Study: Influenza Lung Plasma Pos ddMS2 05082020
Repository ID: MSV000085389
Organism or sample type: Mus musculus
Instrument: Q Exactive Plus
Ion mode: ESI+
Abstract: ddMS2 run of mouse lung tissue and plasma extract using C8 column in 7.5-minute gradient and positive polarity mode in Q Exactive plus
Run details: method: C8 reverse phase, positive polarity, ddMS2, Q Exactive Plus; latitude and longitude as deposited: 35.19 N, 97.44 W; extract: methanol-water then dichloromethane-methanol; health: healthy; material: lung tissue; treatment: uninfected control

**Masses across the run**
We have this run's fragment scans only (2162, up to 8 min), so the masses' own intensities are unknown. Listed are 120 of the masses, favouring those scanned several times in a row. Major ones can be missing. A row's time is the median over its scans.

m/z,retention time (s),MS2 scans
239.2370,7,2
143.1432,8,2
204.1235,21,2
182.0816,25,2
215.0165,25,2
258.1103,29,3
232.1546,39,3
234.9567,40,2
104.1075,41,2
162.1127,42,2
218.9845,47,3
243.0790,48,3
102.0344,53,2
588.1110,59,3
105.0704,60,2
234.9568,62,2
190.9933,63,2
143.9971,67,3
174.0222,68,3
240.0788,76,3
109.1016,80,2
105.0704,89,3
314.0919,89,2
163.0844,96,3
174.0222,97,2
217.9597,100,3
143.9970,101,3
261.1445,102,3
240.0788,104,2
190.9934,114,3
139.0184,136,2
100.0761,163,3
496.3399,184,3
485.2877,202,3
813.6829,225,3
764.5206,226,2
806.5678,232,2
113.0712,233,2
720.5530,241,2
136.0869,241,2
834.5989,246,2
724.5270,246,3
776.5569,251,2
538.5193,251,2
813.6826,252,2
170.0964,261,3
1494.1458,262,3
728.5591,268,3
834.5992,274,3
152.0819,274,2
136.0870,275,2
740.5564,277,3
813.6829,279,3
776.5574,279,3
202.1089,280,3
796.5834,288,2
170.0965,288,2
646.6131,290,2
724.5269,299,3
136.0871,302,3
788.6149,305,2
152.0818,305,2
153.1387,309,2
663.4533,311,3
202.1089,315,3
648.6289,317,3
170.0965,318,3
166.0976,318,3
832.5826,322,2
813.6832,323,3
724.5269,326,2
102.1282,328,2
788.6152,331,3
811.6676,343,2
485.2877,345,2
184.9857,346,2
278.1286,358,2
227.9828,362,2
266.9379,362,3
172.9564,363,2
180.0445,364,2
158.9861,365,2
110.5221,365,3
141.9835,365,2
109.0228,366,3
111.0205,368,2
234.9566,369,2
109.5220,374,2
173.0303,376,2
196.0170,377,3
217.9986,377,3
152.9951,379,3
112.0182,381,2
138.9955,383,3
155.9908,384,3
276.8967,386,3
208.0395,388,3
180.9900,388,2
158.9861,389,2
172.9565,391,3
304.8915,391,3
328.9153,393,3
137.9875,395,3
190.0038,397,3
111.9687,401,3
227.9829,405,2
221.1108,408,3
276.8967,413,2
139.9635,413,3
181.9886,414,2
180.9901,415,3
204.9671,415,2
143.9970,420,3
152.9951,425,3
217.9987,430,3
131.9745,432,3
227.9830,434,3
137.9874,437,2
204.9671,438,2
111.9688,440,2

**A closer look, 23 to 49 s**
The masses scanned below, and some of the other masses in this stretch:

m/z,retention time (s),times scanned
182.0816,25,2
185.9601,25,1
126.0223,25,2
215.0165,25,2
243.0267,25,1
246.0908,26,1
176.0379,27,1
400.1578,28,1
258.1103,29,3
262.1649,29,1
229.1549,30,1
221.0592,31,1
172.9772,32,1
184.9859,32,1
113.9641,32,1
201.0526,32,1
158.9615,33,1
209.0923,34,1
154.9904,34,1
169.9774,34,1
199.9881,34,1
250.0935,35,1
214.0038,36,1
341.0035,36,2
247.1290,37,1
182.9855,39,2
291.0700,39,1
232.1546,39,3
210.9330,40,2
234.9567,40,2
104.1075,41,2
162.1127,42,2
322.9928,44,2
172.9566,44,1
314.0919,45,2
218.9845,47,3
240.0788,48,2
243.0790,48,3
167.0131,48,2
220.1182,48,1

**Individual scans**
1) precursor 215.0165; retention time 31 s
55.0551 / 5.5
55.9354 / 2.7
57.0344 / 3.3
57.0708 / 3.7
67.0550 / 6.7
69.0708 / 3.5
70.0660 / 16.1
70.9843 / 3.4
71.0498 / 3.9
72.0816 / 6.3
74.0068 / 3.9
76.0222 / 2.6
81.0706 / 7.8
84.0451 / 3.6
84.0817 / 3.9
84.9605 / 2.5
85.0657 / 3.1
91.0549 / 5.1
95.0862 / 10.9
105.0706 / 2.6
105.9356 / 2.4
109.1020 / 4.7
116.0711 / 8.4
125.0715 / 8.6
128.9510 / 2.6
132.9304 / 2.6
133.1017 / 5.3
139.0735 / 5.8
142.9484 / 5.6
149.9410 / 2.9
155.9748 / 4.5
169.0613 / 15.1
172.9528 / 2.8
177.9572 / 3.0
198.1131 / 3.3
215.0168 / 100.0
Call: Fragments with one fitting formula: 57.0344 C3H5O+.

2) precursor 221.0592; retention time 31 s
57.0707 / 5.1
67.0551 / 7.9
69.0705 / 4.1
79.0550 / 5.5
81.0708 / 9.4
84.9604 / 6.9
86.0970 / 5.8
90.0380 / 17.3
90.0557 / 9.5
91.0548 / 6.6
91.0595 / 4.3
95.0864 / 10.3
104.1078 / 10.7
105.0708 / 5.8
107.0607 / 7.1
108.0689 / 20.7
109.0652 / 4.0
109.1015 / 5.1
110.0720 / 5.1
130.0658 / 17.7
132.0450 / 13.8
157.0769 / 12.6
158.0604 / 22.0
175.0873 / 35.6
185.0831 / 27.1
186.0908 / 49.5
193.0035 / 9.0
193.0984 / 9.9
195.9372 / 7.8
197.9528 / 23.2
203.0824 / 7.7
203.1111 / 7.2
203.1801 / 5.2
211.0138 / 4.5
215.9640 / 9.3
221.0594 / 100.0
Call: Ion formula probably C10H10ClN4+. A better scan would help confirm this.

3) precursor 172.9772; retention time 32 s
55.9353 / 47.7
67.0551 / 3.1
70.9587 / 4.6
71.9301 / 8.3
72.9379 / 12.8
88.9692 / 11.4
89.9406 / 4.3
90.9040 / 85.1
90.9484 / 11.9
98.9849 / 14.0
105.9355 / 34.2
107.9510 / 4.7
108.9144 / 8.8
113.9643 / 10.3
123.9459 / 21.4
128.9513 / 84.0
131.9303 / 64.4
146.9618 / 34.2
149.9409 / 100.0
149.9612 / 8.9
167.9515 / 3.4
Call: Reads as inorganic or metal-containing ion.

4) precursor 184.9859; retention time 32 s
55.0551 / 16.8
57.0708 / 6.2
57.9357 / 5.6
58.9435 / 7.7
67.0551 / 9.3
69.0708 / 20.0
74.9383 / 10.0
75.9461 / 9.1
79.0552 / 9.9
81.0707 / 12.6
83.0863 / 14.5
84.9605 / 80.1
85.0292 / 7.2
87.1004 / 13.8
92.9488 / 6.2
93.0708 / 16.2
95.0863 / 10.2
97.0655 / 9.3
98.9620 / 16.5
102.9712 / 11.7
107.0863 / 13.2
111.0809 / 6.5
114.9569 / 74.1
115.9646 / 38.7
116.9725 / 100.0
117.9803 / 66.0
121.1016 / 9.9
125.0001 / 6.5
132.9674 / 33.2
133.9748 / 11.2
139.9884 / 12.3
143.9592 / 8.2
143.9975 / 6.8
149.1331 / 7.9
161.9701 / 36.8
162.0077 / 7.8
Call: Reads as inorganic or metal-containing ion.

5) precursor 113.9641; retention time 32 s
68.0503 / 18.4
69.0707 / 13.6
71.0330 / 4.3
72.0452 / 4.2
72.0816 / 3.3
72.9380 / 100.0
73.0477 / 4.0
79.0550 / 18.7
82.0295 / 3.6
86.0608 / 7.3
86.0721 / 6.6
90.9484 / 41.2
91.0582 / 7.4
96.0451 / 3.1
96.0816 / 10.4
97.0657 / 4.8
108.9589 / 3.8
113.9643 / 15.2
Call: Likely iron adduct ion: FeC2H4NO+.

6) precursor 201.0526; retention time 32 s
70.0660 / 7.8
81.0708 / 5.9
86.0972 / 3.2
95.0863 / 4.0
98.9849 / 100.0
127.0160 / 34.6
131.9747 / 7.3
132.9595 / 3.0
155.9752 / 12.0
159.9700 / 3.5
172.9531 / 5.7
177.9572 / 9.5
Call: Ion formula probably C5H14O6P+.
Peak assignments: 127.0160 C2H8O4P+ (loss of C3H6O2); 98.9849 H4O4P+

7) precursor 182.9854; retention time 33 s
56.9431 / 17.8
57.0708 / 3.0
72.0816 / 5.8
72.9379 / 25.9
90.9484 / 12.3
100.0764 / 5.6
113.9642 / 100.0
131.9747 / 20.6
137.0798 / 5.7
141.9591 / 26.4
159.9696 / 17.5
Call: Reads as inorganic or metal-containing ion.

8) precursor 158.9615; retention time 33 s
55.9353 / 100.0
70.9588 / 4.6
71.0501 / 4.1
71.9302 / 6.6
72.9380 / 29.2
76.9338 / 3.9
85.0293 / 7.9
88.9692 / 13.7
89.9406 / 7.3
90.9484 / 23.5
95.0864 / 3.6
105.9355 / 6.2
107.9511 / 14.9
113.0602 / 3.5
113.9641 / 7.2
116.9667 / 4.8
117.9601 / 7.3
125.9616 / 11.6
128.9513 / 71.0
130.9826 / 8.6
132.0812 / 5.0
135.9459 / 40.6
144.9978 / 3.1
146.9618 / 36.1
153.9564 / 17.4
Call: Reads as salt cluster ion.

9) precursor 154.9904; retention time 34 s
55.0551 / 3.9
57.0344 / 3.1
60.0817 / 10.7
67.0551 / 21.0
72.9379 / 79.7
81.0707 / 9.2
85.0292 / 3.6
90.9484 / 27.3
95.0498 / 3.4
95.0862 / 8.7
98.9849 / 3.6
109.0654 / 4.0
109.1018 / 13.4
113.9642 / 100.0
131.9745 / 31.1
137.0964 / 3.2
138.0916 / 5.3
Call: Reads as inorganic or metal-containing ion.

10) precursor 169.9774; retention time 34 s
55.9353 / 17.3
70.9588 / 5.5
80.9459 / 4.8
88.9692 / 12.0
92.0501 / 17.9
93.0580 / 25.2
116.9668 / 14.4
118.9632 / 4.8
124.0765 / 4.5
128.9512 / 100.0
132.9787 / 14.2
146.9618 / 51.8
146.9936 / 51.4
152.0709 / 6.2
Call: Reads as inorganic or metal-containing ion.

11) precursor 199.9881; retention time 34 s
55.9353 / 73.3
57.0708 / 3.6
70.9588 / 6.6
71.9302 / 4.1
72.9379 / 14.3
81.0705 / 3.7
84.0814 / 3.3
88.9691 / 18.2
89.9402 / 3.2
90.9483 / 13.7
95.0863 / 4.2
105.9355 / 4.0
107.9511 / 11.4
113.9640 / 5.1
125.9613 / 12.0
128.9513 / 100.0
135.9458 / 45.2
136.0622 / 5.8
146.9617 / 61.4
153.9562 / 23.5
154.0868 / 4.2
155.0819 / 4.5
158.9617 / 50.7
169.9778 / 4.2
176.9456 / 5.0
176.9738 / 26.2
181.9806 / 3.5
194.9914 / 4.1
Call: Reads as inorganic or metal-containing ion.

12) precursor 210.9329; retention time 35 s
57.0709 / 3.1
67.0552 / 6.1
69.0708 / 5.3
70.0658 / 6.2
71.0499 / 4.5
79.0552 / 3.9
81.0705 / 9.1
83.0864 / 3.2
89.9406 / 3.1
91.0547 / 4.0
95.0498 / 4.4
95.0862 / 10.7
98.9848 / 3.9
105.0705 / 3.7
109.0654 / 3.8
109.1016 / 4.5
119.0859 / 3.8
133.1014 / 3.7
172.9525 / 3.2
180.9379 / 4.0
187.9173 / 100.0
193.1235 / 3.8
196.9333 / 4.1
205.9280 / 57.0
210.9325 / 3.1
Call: Likely iron adduct ion: FeC7H2NO2Na+. A better scan would help confirm this.

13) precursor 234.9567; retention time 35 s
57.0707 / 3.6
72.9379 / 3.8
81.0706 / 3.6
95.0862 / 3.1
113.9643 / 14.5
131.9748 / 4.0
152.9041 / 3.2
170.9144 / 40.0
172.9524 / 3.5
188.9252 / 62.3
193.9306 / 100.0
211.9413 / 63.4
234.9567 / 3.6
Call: Reads as inorganic or metal-containing ion.

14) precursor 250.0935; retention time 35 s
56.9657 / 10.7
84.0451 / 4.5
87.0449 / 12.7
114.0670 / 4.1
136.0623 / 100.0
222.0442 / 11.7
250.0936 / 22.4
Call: Ion formula probably C10H12N5O3+. This ion alone may not settle the call.
Peak assignments: 250.0936 C10H12N5O3+ precursor; 136.0623 C5H6N5+; 114.0670 C4H8N3O+; 87.0449 C4H7O2+; 84.0451 C4H6NO+

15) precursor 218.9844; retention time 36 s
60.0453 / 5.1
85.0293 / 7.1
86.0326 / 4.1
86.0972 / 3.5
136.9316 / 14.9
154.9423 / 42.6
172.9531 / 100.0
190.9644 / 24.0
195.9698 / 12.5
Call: Reads as inorganic or metal-containing ion.

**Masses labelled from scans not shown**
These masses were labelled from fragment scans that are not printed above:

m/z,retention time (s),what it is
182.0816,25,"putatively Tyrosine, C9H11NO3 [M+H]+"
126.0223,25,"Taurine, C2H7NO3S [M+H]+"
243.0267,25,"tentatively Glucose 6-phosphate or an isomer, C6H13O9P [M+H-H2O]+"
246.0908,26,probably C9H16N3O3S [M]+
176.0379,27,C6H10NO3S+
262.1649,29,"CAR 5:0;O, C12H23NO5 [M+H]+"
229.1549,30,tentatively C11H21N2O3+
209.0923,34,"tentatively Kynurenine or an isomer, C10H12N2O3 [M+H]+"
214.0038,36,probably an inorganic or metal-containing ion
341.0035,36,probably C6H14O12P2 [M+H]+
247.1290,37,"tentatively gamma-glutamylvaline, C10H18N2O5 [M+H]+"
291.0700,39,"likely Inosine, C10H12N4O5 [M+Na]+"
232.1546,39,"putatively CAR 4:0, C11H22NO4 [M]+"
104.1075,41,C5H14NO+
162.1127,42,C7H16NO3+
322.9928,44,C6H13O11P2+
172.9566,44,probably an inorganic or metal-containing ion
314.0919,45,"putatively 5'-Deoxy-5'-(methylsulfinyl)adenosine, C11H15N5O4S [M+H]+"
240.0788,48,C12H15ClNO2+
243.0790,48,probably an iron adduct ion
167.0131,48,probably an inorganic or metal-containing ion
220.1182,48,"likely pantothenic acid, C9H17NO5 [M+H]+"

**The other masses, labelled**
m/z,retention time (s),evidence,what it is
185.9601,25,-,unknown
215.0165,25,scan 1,unknown
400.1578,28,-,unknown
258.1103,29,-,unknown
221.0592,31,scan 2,tentatively C10H10ClN4+
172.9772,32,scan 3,probably an inorganic or metal-containing ion
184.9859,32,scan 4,probably an inorganic or metal-containing ion
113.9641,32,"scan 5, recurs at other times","probably an iron adduct ion (perhaps background, or a peak's tail)"
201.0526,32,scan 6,tentatively C5H14O6P+
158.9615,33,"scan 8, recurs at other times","probably a salt cluster ion (perhaps background, or a peak's tail)"
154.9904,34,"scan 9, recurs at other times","probably an inorganic or metal-containing ion (perhaps background, or a peak's tail)"
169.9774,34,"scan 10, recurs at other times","probably an inorganic or metal-containing ion (perhaps background, or a peak's tail)"
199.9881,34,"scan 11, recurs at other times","probably an inorganic or metal-containing ion (perhaps background, or a peak's tail)"
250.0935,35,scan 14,tentatively C10H12N5O3+
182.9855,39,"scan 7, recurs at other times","probably an inorganic or metal-containing ion (perhaps background, or a peak's tail)"
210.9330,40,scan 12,probably an iron adduct ion
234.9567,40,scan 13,probably an inorganic or metal-containing ion
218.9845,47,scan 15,probably an inorganic or metal-containing ion